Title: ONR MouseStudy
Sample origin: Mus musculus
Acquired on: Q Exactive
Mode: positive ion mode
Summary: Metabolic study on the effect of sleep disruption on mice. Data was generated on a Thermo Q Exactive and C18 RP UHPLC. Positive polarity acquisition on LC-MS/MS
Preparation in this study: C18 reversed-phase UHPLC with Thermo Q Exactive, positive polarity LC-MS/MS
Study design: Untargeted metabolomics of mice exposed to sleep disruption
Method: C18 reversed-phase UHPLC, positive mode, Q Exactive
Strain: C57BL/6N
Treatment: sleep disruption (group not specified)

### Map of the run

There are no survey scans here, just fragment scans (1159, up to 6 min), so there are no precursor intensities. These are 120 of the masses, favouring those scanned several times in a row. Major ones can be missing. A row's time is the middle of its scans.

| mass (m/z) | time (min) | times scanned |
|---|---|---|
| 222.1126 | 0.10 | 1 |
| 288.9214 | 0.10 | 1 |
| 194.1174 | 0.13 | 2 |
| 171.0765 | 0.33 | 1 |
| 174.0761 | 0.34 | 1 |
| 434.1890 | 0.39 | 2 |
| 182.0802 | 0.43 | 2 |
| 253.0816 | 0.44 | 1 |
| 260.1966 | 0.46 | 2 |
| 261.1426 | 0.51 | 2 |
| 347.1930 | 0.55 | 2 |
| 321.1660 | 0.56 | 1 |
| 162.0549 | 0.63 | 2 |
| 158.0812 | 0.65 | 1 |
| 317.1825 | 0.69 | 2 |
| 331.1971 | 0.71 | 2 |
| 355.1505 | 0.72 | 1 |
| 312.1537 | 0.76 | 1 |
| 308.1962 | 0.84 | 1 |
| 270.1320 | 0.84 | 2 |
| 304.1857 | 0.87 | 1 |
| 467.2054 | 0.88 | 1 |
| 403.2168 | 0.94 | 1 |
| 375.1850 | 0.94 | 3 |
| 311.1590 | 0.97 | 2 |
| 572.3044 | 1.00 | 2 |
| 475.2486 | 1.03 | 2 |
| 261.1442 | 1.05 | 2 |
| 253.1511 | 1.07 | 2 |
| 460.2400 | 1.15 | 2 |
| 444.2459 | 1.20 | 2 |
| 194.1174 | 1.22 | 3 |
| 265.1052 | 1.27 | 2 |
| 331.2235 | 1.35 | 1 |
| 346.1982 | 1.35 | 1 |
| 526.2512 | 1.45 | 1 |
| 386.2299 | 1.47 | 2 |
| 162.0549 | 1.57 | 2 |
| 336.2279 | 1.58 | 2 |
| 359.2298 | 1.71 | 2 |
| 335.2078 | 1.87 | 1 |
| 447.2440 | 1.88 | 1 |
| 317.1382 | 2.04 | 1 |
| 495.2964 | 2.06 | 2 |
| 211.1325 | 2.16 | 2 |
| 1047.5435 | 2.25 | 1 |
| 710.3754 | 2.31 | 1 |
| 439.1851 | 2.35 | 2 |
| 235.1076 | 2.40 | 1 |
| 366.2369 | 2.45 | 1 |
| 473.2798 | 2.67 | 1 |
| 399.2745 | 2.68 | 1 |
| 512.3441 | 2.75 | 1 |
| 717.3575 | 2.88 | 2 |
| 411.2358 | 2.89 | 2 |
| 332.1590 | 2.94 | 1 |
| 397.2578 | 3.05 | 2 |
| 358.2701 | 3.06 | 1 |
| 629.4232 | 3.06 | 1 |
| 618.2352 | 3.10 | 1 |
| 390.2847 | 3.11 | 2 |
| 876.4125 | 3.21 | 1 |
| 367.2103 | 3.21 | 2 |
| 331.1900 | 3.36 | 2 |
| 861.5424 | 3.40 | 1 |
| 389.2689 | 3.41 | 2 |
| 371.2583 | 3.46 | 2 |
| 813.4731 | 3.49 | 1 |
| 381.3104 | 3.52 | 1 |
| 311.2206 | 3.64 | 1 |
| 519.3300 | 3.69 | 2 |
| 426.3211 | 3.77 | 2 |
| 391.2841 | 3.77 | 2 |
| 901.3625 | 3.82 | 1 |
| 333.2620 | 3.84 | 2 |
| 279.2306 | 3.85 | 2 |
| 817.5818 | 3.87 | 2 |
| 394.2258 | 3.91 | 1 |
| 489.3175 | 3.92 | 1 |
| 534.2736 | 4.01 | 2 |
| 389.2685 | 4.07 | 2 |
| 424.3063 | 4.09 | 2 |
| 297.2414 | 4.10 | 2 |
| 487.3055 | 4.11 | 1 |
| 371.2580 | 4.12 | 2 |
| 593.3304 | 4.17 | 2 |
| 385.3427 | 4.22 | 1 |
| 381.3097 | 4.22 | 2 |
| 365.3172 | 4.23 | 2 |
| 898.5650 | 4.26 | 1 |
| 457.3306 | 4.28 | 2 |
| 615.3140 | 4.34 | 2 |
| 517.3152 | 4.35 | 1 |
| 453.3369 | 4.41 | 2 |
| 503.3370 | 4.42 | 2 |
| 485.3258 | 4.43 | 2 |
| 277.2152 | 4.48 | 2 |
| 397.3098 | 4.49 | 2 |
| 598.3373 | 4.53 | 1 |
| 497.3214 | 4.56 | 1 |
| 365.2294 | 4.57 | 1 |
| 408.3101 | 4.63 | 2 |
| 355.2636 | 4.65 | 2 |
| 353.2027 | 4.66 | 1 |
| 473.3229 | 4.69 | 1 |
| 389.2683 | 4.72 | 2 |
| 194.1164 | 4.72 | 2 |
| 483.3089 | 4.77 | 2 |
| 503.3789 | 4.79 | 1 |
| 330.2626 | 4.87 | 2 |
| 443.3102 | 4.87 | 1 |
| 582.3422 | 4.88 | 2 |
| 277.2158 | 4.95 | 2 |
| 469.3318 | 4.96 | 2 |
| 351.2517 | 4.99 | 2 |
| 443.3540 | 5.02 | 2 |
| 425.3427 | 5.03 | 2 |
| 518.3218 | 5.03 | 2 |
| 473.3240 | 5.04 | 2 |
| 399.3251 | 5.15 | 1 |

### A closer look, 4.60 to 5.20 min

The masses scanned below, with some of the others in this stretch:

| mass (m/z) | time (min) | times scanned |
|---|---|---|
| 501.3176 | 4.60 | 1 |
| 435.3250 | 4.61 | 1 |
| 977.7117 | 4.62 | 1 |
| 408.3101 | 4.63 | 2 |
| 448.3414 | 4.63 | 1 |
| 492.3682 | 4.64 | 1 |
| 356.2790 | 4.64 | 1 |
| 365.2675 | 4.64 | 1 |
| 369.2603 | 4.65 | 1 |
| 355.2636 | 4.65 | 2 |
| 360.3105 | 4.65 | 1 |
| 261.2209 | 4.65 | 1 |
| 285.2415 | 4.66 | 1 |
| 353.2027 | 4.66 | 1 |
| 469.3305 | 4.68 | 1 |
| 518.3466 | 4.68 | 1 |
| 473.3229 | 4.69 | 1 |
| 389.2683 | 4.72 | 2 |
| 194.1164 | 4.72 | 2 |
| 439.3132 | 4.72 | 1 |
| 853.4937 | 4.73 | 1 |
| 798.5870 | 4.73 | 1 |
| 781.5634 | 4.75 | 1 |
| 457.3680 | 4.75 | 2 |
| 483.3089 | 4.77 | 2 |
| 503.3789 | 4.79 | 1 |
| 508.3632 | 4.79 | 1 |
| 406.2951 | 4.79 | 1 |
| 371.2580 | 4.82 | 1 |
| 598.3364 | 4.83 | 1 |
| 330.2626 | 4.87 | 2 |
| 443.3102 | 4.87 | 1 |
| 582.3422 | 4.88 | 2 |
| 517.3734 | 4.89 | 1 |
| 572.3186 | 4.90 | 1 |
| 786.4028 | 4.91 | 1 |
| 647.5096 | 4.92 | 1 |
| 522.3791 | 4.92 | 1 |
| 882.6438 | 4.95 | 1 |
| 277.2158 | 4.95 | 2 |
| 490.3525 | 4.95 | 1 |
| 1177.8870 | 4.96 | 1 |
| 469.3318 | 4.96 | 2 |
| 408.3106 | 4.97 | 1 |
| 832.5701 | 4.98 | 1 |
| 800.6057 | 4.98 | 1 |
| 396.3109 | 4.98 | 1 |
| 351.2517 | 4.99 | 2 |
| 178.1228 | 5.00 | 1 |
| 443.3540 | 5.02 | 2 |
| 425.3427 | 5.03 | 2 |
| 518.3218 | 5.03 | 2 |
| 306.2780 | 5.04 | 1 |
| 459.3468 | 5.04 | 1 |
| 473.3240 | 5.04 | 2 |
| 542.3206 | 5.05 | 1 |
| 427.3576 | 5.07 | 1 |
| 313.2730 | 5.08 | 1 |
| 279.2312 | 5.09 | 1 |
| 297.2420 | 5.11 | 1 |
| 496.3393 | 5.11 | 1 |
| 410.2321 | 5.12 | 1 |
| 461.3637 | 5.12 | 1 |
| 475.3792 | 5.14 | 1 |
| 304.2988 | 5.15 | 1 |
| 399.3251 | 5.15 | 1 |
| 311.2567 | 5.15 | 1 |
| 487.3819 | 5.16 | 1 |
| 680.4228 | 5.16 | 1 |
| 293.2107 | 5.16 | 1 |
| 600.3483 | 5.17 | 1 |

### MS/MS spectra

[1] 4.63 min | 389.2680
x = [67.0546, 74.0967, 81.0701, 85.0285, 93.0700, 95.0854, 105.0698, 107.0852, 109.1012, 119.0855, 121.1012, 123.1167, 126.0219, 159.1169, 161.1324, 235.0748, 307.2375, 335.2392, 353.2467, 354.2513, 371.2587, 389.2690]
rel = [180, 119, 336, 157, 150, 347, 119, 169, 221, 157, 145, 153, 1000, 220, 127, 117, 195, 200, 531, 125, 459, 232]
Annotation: C24H37O4+; most likely C24H36O4 as [M+H]+. No structure assigned.
Peaks: 389.2690: C24H37O4+ precursor | 371.2587: C24H35O3+ (H2O lost) | 353.2467: C24H33O2+ (2 H2O lost) | 161.1324: C12H17+ | 159.1169: C12H15+ | 123.1167: C9H15+ | 121.1012: C9H13+ | 119.0855: C9H11+ | 109.1012: C8H13+ | 107.0852: C8H11+ | 105.0698: C8H9+ | 95.0854: C7H11+ | 93.0700: C7H9+ | 85.0285: C4H5O2+ | 81.0701: C6H9+ | 67.0546: C5H7+
Chance of each structure for C24H36O4 [M+H]+: 3,12-Diketocholanic acid, CC(CCC(=O)O)C1CCC2C3CCC4CC(=O)CCC4(C)C3CC(=O)C12C (0.16) | 3beta-Hydroxy-11-oxo-5beta-chol-8-en-24-oic Acid, CC(CCC(=O)O)C1CCC2C3=C(C(=O)CC21C)C1(C)CCC(O)CC1CC3 (0.12) | 3,6-Diketocholanic acid, CC(CCC(=O)O)C1CCC2C3CC(=O)C4CC(=O)CCC4(C)C3CCC12C (0.05) | 3beta-Hydroxy-19-oxochol-5-en-24-oic Acid, CC(CCC(=O)O)C1CCC2C3CC=C4CC(O)CCC4(C=O)C3CCC12C (0.05) | 3,7-Diketocholanic acid, CC(CCC(=O)O)C1CCC2C3C(=O)CC4CC(=O)CCC4(C)C3CCC12C (0.03) | something else (0.59)

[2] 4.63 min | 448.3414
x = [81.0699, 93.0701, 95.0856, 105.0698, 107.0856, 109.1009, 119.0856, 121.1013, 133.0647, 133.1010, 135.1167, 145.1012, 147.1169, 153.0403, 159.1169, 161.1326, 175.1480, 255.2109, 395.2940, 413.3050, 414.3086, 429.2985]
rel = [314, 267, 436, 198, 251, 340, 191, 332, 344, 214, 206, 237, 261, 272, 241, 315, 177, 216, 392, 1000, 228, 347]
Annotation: C27H46NO4+; most likely C27H42O4 as [M+NH4]+. No structure assigned.
Peaks: 413.3050: C27H41O3+ (H2O + NH3 lost) | 395.2940: C27H39O2+ (2 H2O + NH3 lost) | 255.2109: C19H27+ (C8H19NO4 lost) | 175.1480: C13H19+ | 161.1326: C12H17+ | 159.1169: C12H15+ | 147.1169: C11H15+ | 145.1012: C11H13+ | 135.1167: C10H15+ | 133.1010: C10H13+ | 133.0647: C9H9O+ | 121.1013: C9H13+ | 119.0856: C9H11+ | 109.1009: C8H13+ | 107.0856: C8H11+ | 105.0698: C8H9+ | 95.0856: C7H11+ | 93.0701: C7H9+ | 81.0699: C6H9+

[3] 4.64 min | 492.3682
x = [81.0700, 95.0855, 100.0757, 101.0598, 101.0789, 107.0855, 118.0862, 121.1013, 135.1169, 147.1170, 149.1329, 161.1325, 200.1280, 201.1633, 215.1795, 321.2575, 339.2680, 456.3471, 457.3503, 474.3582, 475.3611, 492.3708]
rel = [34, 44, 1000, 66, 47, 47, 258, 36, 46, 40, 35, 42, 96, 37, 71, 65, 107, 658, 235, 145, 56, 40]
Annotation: Likely Val-DCA, CC(C)C(NC(=O)CCC(C)C1CCC2C3CCC4CC(O)CCC4(C)C3CC(O)C12C)C(=O)O or a close isomer (C29H49NO5, [M+H]+).
Peaks: 492.3708: C29H50NO5+ precursor | 474.3582: C29H48NO4+ (H2O lost) | 456.3471: C29H46NO3+ (2 H2O lost) | 215.1795: C16H23+ | 200.1280: C10H18NO3+ | 161.1325: C12H17+ | 147.1170: C11H15+ | 135.1169: C10H15+ | 118.0862: C5H12NO2+ | 107.0855: C8H11+ | 101.0598: C5H9O2+ | 100.0757: C5H10NO+ | 95.0855: C7H11+

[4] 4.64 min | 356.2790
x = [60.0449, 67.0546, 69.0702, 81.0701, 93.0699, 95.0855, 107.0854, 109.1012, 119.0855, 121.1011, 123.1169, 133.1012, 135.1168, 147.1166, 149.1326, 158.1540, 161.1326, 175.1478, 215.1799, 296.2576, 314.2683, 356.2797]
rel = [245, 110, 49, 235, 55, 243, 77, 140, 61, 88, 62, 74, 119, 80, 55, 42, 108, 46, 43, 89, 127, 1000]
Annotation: C20H38NO4+; most likely C20H37NO4 as [M+H]+. No structure assigned.
Peaks: 356.2797: C20H38NO4+ precursor | 314.2683: C18H36NO3+ (C2H2O lost) | 296.2576: C18H34NO2+ (C2H4O2 lost) | 175.1478: C13H19+ | 161.1326: C12H17+ | 158.1540: C9H20NO+ (C11H18O3 lost) | 149.1326: C11H17+ | 147.1166: C11H15+ | 135.1168: C10H15+ | 133.1012: C10H13+ | 123.1169: C9H15+ | 121.1011: C9H13+ | 119.0855: C9H11+ | 109.1012: C8H13+ | 107.0854: C8H11+ | 95.0855: C7H11+ | 93.0699: C7H9+ | 81.0701: C6H9+ | 69.0702: C5H9+ | 67.0546: C5H7+ | 60.0449: C2H6NO+

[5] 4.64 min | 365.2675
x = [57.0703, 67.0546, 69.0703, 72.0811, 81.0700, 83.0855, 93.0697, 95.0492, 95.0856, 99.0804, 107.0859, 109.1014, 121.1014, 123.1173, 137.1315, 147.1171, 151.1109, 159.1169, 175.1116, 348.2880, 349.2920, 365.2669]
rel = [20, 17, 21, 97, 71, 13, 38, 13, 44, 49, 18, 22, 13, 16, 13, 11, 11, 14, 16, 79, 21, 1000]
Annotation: Low-mass fragments fit 159.1169 C12H15+, 147.1171 C11H15+, 123.1173 C9H15+, 121.1014 C9H13+, 109.1014 C8H13+, 107.0859 C8H11+, 95.0856 C7H11+, 95.0492 C6H7O+, 93.0697 C7H9+, 83.0855 C6H11+, 81.0700 C6H9+, 72.0811 C4H10N+, 69.0703 C5H9+, 67.0546 C5H7+, 57.0703 C4H9+. Formula: undetermined. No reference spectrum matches.

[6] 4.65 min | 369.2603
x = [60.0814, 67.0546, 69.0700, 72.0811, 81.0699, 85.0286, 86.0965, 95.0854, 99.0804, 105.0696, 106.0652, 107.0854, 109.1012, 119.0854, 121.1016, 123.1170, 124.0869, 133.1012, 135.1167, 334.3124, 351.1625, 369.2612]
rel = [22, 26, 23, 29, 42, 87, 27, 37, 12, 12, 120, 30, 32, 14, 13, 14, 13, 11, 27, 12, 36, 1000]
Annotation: Low-mass fragments fit 135.1167 C10H15+, 133.1012 C10H13+, 124.0869 C6H10N3+, 123.1170 C9H15+, 121.1016 C9H13+, 119.0854 C9H11+, 109.1012 C8H13+, 107.0854 C8H11+, 106.0652 C7H8N+, 105.0696 C8H9+, 95.0854 C7H11+, 86.0965 C5H12N+, 85.0286 C4H5O2+, 81.0699 C6H9+, 72.0811 C4H10N+, 69.0700 C5H9+, 67.0546 C5H7+, 60.0814 C3H10N+. Possible markers: 86.0965 (leucine or isoleucine immonium), 85.0286 (the acylcarnitine marker). Tentative formulas, best first: C17H33N6O3+ 0.11. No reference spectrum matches.

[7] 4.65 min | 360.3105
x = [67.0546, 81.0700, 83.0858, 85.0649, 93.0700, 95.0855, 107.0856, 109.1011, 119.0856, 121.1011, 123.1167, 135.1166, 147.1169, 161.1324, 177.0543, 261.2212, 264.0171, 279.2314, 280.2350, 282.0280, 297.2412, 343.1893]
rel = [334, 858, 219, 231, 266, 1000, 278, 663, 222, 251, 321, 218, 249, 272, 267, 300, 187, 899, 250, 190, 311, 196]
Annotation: C20H42NO4+; most likely C20H38O4 as [M+NH4]+. No structure assigned.
Peaks: 297.2412: C18H33O3+ | 279.2314: C18H31O2+ | 261.2212: C18H29O+ | 161.1324: C12H17+ | 147.1169: C11H15+ | 135.1166: C10H15+ | 123.1167: C9H15+ | 121.1011: C9H13+ | 119.0856: C9H11+ | 109.1011: C8H13+ | 107.0856: C8H11+ | 95.0855: C7H11+ | 93.0700: C7H9+ | 85.0649: C5H9O+ | 83.0858: C6H11+ | 81.0700: C6H9+ | 67.0546: C5H7+

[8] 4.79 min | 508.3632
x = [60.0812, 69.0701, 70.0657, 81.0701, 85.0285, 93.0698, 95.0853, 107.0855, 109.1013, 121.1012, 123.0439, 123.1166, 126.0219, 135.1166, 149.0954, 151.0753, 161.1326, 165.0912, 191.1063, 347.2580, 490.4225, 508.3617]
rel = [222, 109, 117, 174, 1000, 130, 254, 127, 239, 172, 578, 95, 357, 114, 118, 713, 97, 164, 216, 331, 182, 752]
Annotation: Lipid: CAR 22:4;O2 (C29H49NO6, [M+H]+).
Peaks: 508.3617: C29H50NO6+ precursor | 347.2580: C22H35O3+ (C7H15NO3 lost) | 191.1063: C12H15O2+ | 165.0912: C10H13O2+ | 161.1326: C12H17+ | 151.0753: C9H11O2+ | 149.0954: C10H13O+ | 135.1166: C10H15+ | 123.1166: C9H15+ | 123.0439: C7H7O2+ | 121.1012: C9H13+ | 109.1013: C8H13+ | 107.0855: C8H11+ | 95.0853: C7H11+ | 93.0698: C7H9+ | 85.0285: C4H5O2+ | 81.0701: C6H9+ | 70.0657: C4H8N+ | 69.0701: C5H9+ | 60.0812: C3H10N+

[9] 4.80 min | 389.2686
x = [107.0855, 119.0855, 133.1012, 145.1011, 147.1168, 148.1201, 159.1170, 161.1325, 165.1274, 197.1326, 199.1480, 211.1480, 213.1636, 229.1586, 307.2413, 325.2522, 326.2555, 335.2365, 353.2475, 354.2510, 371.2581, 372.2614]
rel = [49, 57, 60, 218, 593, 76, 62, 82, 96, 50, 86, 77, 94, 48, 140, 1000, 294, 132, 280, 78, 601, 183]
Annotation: Ion formula C24H37O4+; adduct and structure open.
Peaks: 371.2581: C24H35O3+ (H2O lost) | 353.2475: C24H33O2+ (2 H2O lost) | 335.2365: C24H31O+ (3 H2O lost) | 325.2522: C23H33O+ (CH2O2 + H2O lost) | 307.2413: C23H31+ | 229.1586: C16H21O+ (C8H16O3 lost) | 213.1636: C16H21+ (C8H16O4 lost) | 211.1480: C16H19+ (C8H18O4 lost) | 199.1480: C15H19+ (C9H18O4 lost) | 197.1326: C15H17+ (C9H20O4 lost) | 165.1274: C11H17O+ | 161.1325: C12H17+ | 159.1170: C12H15+ | 147.1168: C11H15+ | 145.1011: C11H13+ | 133.1012: C10H13+ | 119.0855: C9H11+ | 107.0855: C8H11+

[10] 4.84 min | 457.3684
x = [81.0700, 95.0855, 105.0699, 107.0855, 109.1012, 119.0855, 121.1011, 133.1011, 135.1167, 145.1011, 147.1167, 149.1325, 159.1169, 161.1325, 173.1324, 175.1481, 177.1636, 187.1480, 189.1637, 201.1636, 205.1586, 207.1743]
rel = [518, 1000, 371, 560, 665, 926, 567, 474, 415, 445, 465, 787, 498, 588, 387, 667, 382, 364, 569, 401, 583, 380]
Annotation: C30H49O3+; most likely C30H48O3 as [M+H]+. No structure assigned. Class: Prenol lipids.
Peaks: 207.1743: C14H23O+ | 205.1586: C14H21O+ | 201.1636: C15H21+ | 189.1637: C14H21+ | 187.1480: C14H19+ | 177.1636: C13H21+ | 175.1481: C13H19+ | 173.1324: C13H17+ | 161.1325: C12H17+ | 159.1169: C12H15+ | 149.1325: C11H17+ | 147.1167: C11H15+ | 145.1011: C11H13+ | 135.1167: C10H15+ | 133.1011: C10H13+ | 121.1011: C9H13+ | 119.0855: C9H11+ | 109.1012: C8H13+ | 107.0855: C8H11+ | 105.0699: C8H9+ | 95.0855: C7H11+ | 81.0700: C6H9+

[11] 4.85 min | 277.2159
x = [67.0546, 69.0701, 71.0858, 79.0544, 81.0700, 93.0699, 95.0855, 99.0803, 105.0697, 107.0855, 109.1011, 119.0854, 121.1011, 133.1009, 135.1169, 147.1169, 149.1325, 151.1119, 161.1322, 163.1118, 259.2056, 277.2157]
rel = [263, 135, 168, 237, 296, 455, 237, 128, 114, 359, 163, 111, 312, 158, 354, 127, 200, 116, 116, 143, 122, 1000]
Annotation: Ion formula C18H29O2+; adduct and structure open.
Peaks: 277.2157: C18H29O2+ precursor | 259.2056: C18H27O+ (H2O lost) | 163.1118: C11H15O+ (C7H14O lost) | 161.1322: C12H17+ (C6H12O2 lost) | 151.1119: C10H15O+ (C8H14O lost) | 149.1325: C11H17+ (C7H12O2 lost) | 147.1169: C11H15+ (C7H14O2 lost) | 135.1169: C10H15+ (C8H14O2 lost) | 133.1009: C10H13+ (C8H16O2 lost) | 121.1011: C9H13+ (C9H16O2 lost) | 119.0854: C9H11+ (C9H18O2 lost) | 109.1011: C8H13+ (C10H16O2 lost) | 107.0855: C8H11+ (C10H18O2 lost) | 105.0697: C8H9+ (C10H20O2 lost) | 99.0803: C6H11O+ (C12H18O lost) | 95.0855: C7H11+ (C11H18O2 lost) | 93.0699: C7H9+ (C11H20O2 lost) | 81.0700: C6H9+ (C12H20O2 lost) | 79.0544: C6H7+ (C12H22O2 lost) | 71.0858: C5H11+ | 69.0701: C5H9+ | 67.0546: C5H7+

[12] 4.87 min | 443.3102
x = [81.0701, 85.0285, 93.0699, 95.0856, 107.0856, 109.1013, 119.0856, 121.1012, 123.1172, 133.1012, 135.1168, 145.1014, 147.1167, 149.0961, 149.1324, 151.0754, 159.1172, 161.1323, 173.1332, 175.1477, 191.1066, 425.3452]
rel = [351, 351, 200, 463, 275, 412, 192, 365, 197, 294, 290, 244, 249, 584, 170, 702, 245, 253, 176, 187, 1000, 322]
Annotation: Level 4: C23H42N2O6 | [M+H]+.
Peaks: 191.1066: C12H15O2+ | 175.1477: C13H19+ | 173.1332: C13H17+ | 161.1323: C12H17+ | 159.1172: C12H15+ | 151.0754: C9H11O2+ | 149.1324: C11H17+ | 149.0961: C10H13O+ | 147.1167: C11H15+ | 145.1014: C11H13+ | 135.1168: C10H15+ | 133.1012: C10H13+ | 123.1172: C9H15+ | 121.1012: C9H13+ | 119.0856: C9H11+ | 109.1013: C8H13+ | 107.0856: C8H11+ | 95.0856: C7H11+ | 93.0699: C7H9+ | 85.0285: C4H5O2+ | 81.0701: C6H9+

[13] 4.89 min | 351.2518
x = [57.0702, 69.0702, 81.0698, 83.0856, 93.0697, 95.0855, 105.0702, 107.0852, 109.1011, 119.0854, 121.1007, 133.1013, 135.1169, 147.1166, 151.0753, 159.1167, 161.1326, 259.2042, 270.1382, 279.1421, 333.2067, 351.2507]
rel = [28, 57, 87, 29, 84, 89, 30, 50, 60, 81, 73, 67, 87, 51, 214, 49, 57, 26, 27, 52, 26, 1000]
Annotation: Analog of FA 18:4 ethyl ester; mass difference +46.0055, +CH2O2. Formula C21H34O4, [M+H]+. The link is tentative.
Peaks: 351.2507: C21H35O4+ precursor | 259.2042: C18H27O+ (C3H8O3 lost) | 161.1326: C12H17+ (C9H18O4 lost) | 159.1167: C12H15+ (C9H20O4 lost) | 151.0753: C9H11O2+ | 147.1166: C11H15+ | 135.1169: C10H15+ | 133.1013: C10H13+ | 121.1007: C9H13+ | 119.0854: C9H11+ | 109.1011: C8H13+ | 107.0852: C8H11+ | 105.0702: C8H9+ | 95.0855: C7H11+ | 93.0697: C7H9+ | 83.0856: C6H11+ | 81.0698: C6H9+ | 69.0702: C5H9+ | 57.0702: C4H9+

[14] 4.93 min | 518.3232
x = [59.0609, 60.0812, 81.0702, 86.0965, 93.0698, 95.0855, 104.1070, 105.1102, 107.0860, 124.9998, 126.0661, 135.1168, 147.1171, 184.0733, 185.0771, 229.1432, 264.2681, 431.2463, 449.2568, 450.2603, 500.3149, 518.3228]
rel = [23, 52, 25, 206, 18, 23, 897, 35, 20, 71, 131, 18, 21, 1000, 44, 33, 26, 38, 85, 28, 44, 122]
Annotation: [M+H]+ of LPC 18:3, C26H48NO7P (rule-based lipid annotation).
Peaks: 518.3228: C26H49NO7P+ precursor | 500.3149: C26H47NO6P+ (H2O lost) | 184.0733: C5H15NO4P+ | 124.9998: C2H6O4P+ | 104.1070: C5H14NO+ | 86.0965: C5H12N+ | 60.0812: C3H10N+

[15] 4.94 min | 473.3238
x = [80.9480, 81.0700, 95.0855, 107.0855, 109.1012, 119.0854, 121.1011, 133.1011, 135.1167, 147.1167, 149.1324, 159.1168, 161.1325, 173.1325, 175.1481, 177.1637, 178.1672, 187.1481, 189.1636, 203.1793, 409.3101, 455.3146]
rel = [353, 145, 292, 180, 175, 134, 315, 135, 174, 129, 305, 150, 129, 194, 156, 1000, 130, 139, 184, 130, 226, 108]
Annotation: C29H45O5+; most likely C29H44O5 as [M+H]+. No structure assigned.
Peaks: 455.3146: C29H43O4+ (H2O lost) | 409.3101: C28H41O2+ (CH2O2 + H2O lost) | 203.1793: C15H23+ | 189.1636: C14H21+ | 187.1481: C14H19+ | 177.1637: C13H21+ | 175.1481: C13H19+ | 173.1325: C13H17+ | 161.1325: C12H17+ | 159.1168: C12H15+ | 149.1324: C11H17+ | 147.1167: C11H15+ | 135.1167: C10H15+ | 133.1011: C10H13+ | 121.1011: C9H13+ | 119.0854: C9H11+ | 109.1012: C8H13+ | 107.0855: C8H11+ | 95.0855: C7H11+ | 81.0700: C6H9+

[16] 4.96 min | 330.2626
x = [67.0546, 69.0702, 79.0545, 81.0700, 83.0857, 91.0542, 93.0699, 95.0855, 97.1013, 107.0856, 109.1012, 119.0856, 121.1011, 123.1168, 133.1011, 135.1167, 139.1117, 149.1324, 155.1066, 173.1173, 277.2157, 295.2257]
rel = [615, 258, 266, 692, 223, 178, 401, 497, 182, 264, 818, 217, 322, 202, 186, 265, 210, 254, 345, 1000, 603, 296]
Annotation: C18H36NO4+; most likely C18H32O4 as [M+NH4]+. No structure assigned.
Peaks: 295.2257: C18H31O3+ (H2O + NH3 lost) | 277.2157: C18H29O2+ (2 H2O + NH3 lost) | 173.1173: C9H17O3+ (C9H19NO lost) | 155.1066: C9H15O2+ (C9H21NO2 lost) | 149.1324: C11H17+ | 139.1117: C9H15O+ (C9H21NO3 lost) | 135.1167: C10H15+ | 133.1011: C10H13+ | 123.1168: C9H15+ | 121.1011: C9H13+ | 119.0856: C9H11+ | 109.1012: C8H13+ | 107.0856: C8H11+ | 97.1013: C7H13+ | 95.0855: C7H11+ | 93.0699: C7H9+ | 91.0542: C7H7+ | 83.0857: C6H11+ | 81.0700: C6H9+ | 79.0545: C6H7+ | 69.0702: C5H9+ | 67.0546: C5H7+

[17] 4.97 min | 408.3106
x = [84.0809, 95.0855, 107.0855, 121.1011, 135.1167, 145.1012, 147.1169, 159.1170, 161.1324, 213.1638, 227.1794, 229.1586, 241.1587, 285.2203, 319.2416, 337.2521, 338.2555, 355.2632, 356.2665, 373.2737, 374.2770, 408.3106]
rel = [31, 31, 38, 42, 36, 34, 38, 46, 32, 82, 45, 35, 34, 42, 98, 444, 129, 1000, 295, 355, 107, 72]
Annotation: Ion formula C24H42NO4+; adduct and structure open.
Peaks: 408.3106: C24H42NO4+ precursor | 373.2737: C24H37O3+ (H2O + NH3 lost) | 355.2632: C24H35O2+ (2 H2O + NH3 lost) | 337.2521: C24H33O+ | 319.2416: C24H31+ | 213.1638: C16H21+ | 159.1170: C12H15+ | 121.1011: C9H13+

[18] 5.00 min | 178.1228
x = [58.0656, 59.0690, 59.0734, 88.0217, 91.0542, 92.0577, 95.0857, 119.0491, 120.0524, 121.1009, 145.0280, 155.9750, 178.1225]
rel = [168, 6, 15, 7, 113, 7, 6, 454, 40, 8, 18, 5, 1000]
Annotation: Ion formula C11H16NO+; adduct and structure open. Class: Benzene and substituted derivatives.
Peaks: 178.1225: C11H16NO+ precursor | 119.0491: C8H7O+ (C3H9N lost) | 91.0542: C7H7+ (C4H9NO lost) | 58.0656: C3H8N+ (C8H8O lost)
Chance of each structure for C11H16NO [M]+: (3-formylphenyl)methyl-trimethylazanium, C[N+](C)(C)Cc1cccc(C=O)c1 (0.34) | (2-formylphenyl)methyl-trimethylazanium, C[N+](C)(C)Cc1ccccc1C=O (0.27) | trimethyl(phenacyl)azanium, C[N+](C)(C)CC(=O)c1ccccc1 (0.16) | (4-formylphenyl)methyl-trimethylazanium, C[N+](C)(C)Cc1ccc(C=O)cc1 (0.04) | something else (0.19)

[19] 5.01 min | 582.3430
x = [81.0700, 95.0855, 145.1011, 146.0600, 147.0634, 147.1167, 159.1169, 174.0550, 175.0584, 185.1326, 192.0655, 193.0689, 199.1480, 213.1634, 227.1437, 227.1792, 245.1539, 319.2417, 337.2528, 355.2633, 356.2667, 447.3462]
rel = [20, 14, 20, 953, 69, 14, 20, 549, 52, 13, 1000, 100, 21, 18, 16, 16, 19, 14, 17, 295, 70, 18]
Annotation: C34H48NO7+; most likely C34H47NO7 as [M+H]+. No structure assigned.
Peaks: 355.2633: C24H35O2+ | 192.0655: C10H10NO3+ | 174.0550: C10H8NO2+ | 146.0600: C9H8NO+
Chance of each structure for C34H47NO7 [M+H]+: CC(CCC(=O)O)C1CCC2C3C(O)CC4CC(OC(=O)CC5C(=O)Nc6ccccc65)CCC4(C)C3CC(O)C12C (in silico) (0.17) | something else (0.83)

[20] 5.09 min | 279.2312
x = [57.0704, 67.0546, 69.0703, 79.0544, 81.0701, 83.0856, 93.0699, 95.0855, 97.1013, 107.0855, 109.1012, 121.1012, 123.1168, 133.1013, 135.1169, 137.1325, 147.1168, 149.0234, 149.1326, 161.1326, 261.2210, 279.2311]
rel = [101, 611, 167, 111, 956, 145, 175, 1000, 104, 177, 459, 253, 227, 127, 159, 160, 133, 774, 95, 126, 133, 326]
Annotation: Ion formula C18H31O2+; adduct and structure open.
Peaks: 279.2311: C18H31O2+ precursor | 261.2210: C18H29O+ (H2O lost) | 161.1326: C12H17+ (C6H14O2 lost) | 149.1326: C11H17+ (C7H14O2 lost) | 147.1168: C11H15+ (C7H16O2 lost) | 137.1325: C10H17+ (C8H14O2 lost) | 135.1169: C10H15+ (C8H16O2 lost) | 133.1013: C10H13+ (C8H18O2 lost) | 123.1168: C9H15+ (C9H16O2 lost) | 121.1012: C9H13+ (C9H18O2 lost) | 109.1012: C8H13+ (C10H18O2 lost) | 107.0855: C8H11+ (C10H20O2 lost) | 97.1013: C7H13+ (C11H18O2 lost) | 95.0855: C7H11+ (C11H20O2 lost) | 93.0699: C7H9+ (C11H22O2 lost) | 83.0856: C6H11+ (C12H20O2 lost) | 81.0701: C6H9+ (C12H22O2 lost) | 79.0544: C6H7+ | 69.0703: C5H9+ | 67.0546: C5H7+ | 57.0704: C4H9+

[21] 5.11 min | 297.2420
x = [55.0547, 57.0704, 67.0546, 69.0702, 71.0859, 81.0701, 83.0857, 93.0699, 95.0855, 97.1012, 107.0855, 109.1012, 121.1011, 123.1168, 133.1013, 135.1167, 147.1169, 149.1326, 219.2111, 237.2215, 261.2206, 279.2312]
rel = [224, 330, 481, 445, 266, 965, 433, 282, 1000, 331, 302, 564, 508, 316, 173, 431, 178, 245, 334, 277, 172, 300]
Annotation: A weak lead: FA 18:1;O2, C18H34O4, [M+H-H2O]+.
Peaks: 279.2312: C18H31O2+ (H2O lost) | 261.2206: C18H29O+ (2 H2O lost) | 237.2215: C16H29O+ (C2H4O2 lost) | 219.2111: C16H27+ (C2H6O3 lost) | 149.1326: C11H17+ (C7H16O3 lost) | 147.1169: C11H15+ | 135.1167: C10H15+ (C8H18O3 lost) | 133.1013: C10H13+ | 123.1168: C9H15+ (C9H18O3 lost) | 121.1011: C9H13+ (C9H20O3 lost) | 109.1012: C8H13+ (C10H20O3 lost) | 107.0855: C8H11+ (C10H22O3 lost) | 97.1012: C7H13+ | 95.0855: C7H11+ | 93.0699: C7H9+ | 83.0857: C6H11+ | 81.0701: C6H9+ | 71.0859: C5H11+ | 69.0702: C5H9+ | 67.0546: C5H7+ | 57.0704: C4H9+ | 55.0547: C4H7+

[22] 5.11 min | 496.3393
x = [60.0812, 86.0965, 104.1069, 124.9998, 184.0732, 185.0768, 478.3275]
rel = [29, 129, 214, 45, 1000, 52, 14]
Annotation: LPC 16:0, C24H50NO7P, [M+H]+; lysophosphatidylcholine by its class-specific fragments. Branching and the place of the chain on the backbone are not determined.
Peaks: 184.0732: C5H15NO4P+ | 124.9998: C2H6O4P+ | 104.1069: C5H14NO+ | 86.0965: C5H12N+

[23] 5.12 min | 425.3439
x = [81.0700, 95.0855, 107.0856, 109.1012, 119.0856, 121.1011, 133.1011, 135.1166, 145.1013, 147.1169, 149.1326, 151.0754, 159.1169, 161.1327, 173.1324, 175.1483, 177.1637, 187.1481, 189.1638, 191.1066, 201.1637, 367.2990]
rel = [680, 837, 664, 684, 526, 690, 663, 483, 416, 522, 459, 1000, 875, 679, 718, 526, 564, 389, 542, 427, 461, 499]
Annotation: Ion formula C29H45O2+; adduct and structure open.
Peaks: 367.2990: C26H39O+ (C3H6O lost) | 201.1637: C15H21+ | 191.1066: C12H15O2+ | 189.1638: C14H21+ | 187.1481: C14H19+ | 177.1637: C13H21+ | 175.1483: C13H19+ | 173.1324: C13H17+ | 161.1327: C12H17+ | 159.1169: C12H15+ | 151.0754: C9H11O2+ | 149.1326: C11H17+ | 147.1169: C11H15+ | 145.1013: C11H13+ | 135.1166: C10H15+ | 133.1011: C10H13+ | 121.1011: C9H13+ | 119.0856: C9H11+ | 109.1012: C8H13+ | 107.0856: C8H11+ | 95.0855: C7H11+ | 81.0700: C6H9+

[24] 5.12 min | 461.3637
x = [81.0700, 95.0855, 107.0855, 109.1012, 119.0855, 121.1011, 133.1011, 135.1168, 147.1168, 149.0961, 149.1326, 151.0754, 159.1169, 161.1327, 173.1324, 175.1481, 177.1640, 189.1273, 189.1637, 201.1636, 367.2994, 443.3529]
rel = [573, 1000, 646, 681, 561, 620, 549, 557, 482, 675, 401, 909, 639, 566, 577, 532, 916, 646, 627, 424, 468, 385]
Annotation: C29H49O4+; most likely C29H48O4 as [M+H]+. No structure assigned.
Peaks: 443.3529: C29H47O3+ (H2O lost) | 367.2994: C26H39O+ | 201.1636: C15H21+ | 189.1637: C14H21+ | 189.1273: C13H17O+ | 177.1640: C13H21+ | 175.1481: C13H19+ | 173.1324: C13H17+ | 161.1327: C12H17+ | 159.1169: C12H15+ | 151.0754: C9H11O2+ | 149.1326: C11H17+ | 149.0961: C10H13O+ | 147.1168: C11H15+ | 135.1168: C10H15+ | 133.1011: C10H13+ | 121.1011: C9H13+ | 119.0855: C9H11+ | 109.1012: C8H13+ | 107.0855: C8H11+ | 95.0855: C7H11+ | 81.0700: C6H9+

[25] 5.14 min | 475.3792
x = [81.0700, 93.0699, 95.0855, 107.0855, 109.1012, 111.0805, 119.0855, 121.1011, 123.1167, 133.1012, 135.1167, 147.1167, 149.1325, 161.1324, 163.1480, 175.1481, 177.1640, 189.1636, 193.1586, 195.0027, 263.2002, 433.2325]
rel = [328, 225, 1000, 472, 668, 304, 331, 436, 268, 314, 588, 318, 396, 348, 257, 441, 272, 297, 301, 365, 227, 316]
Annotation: Ion formula C30H51O4+; adduct and structure open. Class: Prenol lipids.
Peaks: 263.2002: C17H27O2+ | 193.1586: C13H21O+ | 189.1636: C14H21+ | 177.1640: C13H21+ | 175.1481: C13H19+ | 163.1480: C12H19+ | 161.1324: C12H17+ | 149.1325: C11H17+ | 147.1167: C11H15+ | 135.1167: C10H15+ | 133.1012: C10H13+ | 123.1167: C9H15+ | 121.1011: C9H13+ | 119.0855: C9H11+ | 111.0805: C7H11O+ | 109.1012: C8H13+ | 107.0855: C8H11+ | 95.0855: C7H11+ | 93.0699: C7H9+ | 81.0700: C6H9+

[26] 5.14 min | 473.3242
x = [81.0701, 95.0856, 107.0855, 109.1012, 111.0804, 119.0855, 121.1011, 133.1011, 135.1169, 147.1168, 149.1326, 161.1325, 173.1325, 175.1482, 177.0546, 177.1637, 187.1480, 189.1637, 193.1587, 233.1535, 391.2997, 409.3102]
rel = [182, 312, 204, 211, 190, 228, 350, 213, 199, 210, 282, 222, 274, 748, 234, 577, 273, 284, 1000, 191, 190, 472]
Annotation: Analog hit: a known compound | C=C(C)C1CCC2(C(=O)O)CCC3(C)C(CCC4C5(C)CCC(=O)C(C)(C)C5C(O)CC43C)C12 | [M+H]+ | delta +1.9793 | +O -CH2. Ion C29H45O5+, neutral C29H44O5. The link is tentative.
Peaks: 409.3102: C28H41O2+ (CH2O2 + H2O lost) | 391.2997: C28H39O+ | 233.1535: C15H21O2+ | 193.1587: C13H21O+ | 189.1637: C14H21+ | 187.1480: C14H19+ | 177.1637: C13H21+ | 175.1482: C13H19+ | 173.1325: C13H17+ | 161.1325: C12H17+ | 149.1326: C11H17+ | 147.1168: C11H15+ | 135.1169: C10H15+ | 133.1011: C10H13+ | 121.1011: C9H13+ | 119.0855: C9H11+ | 111.0804: C7H11O+ | 109.1012: C8H13+ | 107.0855: C8H11+ | 95.0856: C7H11+ | 81.0701: C6H9+

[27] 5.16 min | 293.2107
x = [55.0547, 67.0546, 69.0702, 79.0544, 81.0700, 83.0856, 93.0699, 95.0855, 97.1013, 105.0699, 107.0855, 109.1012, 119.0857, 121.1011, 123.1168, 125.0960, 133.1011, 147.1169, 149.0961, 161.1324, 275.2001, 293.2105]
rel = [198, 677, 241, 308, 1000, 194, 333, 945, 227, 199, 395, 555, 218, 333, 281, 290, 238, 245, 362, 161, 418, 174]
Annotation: Ion formula C18H29O3+; adduct and structure open. Class: Fatty Acyls.
Peaks: 293.2105: C18H29O3+ precursor | 275.2001: C18H27O2+ (H2O lost) | 161.1324: C12H17+ (C6H12O3 lost) | 149.0961: C10H13O+ (C8H16O2 lost) | 147.1169: C11H15+ (C7H14O3 lost) | 133.1011: C10H13+ (C8H16O3 lost) | 125.0960: C8H13O+ (C10H16O2 lost) | 123.1168: C9H15+ (C9H14O3 lost) | 121.1011: C9H13+ (C9H16O3 lost) | 119.0857: C9H11+ (C9H18O3 lost) | 109.1012: C8H13+ (C10H16O3 lost) | 107.0855: C8H11+ (C10H18O3 lost) | 105.0699: C8H9+ (C10H20O3 lost) | 97.1013: C7H13+ (C11H16O3 lost) | 95.0855: C7H11+ (C11H18O3 lost) | 93.0699: C7H9+ | 83.0856: C6H11+ | 81.0700: C6H9+ | 79.0544: C6H7+ | 69.0702: C5H9+ | 67.0546: C5H7+ | 55.0547: C4H7+

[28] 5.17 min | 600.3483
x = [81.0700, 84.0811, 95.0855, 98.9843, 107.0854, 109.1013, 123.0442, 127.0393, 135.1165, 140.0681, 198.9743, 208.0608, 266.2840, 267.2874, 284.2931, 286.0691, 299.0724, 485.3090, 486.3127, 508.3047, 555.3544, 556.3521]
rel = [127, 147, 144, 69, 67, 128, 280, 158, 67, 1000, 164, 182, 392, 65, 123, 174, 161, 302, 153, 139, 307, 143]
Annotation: Low-mass fragments fit 135.1165 C10H15+, 127.0393 C6H7O3+, 123.0442 C7H7O2+, 109.1013 C8H13+, 107.0854 C8H11+, 95.0855 C7H11+, 84.0811 C5H10N+, 81.0700 C6H9+. Formula: undetermined. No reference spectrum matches.

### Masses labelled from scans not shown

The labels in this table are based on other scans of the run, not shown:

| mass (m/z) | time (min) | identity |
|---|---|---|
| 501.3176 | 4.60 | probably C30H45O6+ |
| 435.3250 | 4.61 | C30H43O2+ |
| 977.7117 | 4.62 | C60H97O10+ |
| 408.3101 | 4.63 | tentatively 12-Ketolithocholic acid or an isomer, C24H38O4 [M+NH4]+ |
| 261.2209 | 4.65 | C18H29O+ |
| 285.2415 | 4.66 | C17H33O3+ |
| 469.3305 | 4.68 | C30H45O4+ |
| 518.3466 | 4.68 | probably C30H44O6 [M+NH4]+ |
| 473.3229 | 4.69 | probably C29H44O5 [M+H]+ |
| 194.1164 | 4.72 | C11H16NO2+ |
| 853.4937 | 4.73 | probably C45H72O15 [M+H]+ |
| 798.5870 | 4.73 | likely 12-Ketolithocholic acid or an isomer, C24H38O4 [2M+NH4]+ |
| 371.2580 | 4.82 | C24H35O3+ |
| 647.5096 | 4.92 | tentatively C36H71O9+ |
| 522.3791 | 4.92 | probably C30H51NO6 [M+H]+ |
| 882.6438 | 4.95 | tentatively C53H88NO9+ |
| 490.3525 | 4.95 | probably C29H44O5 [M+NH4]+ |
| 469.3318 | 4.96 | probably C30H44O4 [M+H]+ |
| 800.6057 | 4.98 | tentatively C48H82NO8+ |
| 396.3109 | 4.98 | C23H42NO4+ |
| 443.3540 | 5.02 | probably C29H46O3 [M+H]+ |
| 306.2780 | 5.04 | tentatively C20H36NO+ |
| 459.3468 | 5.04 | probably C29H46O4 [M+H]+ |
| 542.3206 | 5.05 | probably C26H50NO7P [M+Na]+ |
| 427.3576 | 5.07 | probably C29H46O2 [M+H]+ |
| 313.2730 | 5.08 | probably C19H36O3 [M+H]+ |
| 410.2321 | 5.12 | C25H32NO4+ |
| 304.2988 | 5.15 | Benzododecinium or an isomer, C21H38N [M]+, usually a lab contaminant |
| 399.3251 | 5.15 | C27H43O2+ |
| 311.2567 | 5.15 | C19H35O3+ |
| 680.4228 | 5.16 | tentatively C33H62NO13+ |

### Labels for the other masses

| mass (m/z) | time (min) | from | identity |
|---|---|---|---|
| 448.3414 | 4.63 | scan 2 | probably C27H42O4 [M+NH4]+ |
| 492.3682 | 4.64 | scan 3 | likely Val-DCA or an isomer, C29H49NO5 [M+H]+ |
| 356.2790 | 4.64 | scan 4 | probably C20H37NO4 [M+H]+ |
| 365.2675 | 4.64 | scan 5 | not assigned |
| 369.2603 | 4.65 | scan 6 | not assigned |
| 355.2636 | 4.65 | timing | probably [M+H-2H2O]+ of the molecule that gives 408.3101 (tentatively 12-Ketolithocholic acid or an isomer) |
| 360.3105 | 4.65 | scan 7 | probably C20H38O4 [M+NH4]+ |
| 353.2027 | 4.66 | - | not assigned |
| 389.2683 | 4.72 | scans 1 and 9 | probably C24H36O4 [M+H]+ |
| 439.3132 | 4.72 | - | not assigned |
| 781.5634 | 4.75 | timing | probably [2M+H]+ of the molecule that gives 798.5870 (likely 12-Ketolithocholic acid or an isomer) |
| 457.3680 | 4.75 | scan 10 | probably C30H48O3 [M+H]+ |
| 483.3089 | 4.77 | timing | probably [M+H-H2O]+ of the molecule that gives 518.3466 (C30H44O6) |
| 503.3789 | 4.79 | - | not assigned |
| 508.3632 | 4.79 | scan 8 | CAR 22:4;O2, C29H49NO6 [M+H]+ |
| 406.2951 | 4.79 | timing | probably [M+NH4]+ of the molecule that gives 389.2683 (C24H36O4) |
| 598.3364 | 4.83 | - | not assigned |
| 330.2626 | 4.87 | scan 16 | probably C18H32O4 [M+NH4]+ |
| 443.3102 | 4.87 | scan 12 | probably C23H42N2O6 [M+H]+ |
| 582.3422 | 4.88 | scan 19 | probably C34H47NO7 [M+H]+ |
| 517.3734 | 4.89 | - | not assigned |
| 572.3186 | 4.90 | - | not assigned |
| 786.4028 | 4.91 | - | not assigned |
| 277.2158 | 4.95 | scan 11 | C18H29O2+ |
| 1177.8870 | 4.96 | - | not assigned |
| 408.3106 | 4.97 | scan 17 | C24H42NO4+ |
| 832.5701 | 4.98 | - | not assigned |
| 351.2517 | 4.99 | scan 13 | probably C21H34O4 [M+H]+ |
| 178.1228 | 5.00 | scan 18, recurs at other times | C11H16NO+ (perhaps background, or a peak's tail) |
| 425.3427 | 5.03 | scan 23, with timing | probably [M+H-H2O]+ of the molecule that gives 443.3540 (C29H46O3) |
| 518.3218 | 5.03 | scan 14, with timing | LPC 18:3, C26H48NO7P [M+H]+, though it may just be [M+Na]+ of the molecule that gives 496.3393 (LPC 16:0) |
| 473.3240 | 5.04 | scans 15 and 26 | probably C29H44O5 [M+H]+ |
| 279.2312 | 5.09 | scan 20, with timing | probably [M+H-2H2O]+ of the molecule that gives 297.2420 (tentatively FA 18:1;O2) |
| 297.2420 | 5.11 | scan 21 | tentatively FA 18:1;O2, C18H34O4 [M+H-H2O]+ |
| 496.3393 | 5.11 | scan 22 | LPC 16:0, C24H50NO7P [M+H]+ |
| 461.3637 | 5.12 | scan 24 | probably C29H48O4 [M+H]+ |
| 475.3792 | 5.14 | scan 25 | C30H51O4+ |
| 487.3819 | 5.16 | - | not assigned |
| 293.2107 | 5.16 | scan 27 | C18H29O3+ |
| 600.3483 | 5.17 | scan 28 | not assigned |

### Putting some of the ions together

- At 4.63 min, 2 masses probably come from one molecule, tentatively 12-Ketolithocholic acid or an isomer (C24H38O4): 408.3101 [M+NH4]+ and 355.2636 [M+H-2H2O]+.
- At 4.68 min, 2 masses probably come from one molecule, C30H44O6: 518.3466 [M+NH4]+ and 483.3089 [M+H-H2O]+.
- At 4.72 min, 2 masses probably come from one molecule, C24H36O4: 389.2683 [M+H]+ and 406.2951 [M+NH4]+.
- At 4.73 min, 2 masses probably come from one molecule, likely 12-Ketolithocholic acid or an isomer (C24H38O4): 798.5870 [2M+NH4]+ and 781.5634 [2M+H]+.
- At 5.02 min, 2 masses probably come from one molecule, C29H46O3: 443.3540 [M+H]+ and 425.3427 [M+H-H2O]+.
- At 5.11 min, 2 masses probably come from one molecule, tentatively FA 18:1;O2 (C18H34O4): 297.2420 [M+H-H2O]+ and 279.2312 [M+H-2H2O]+.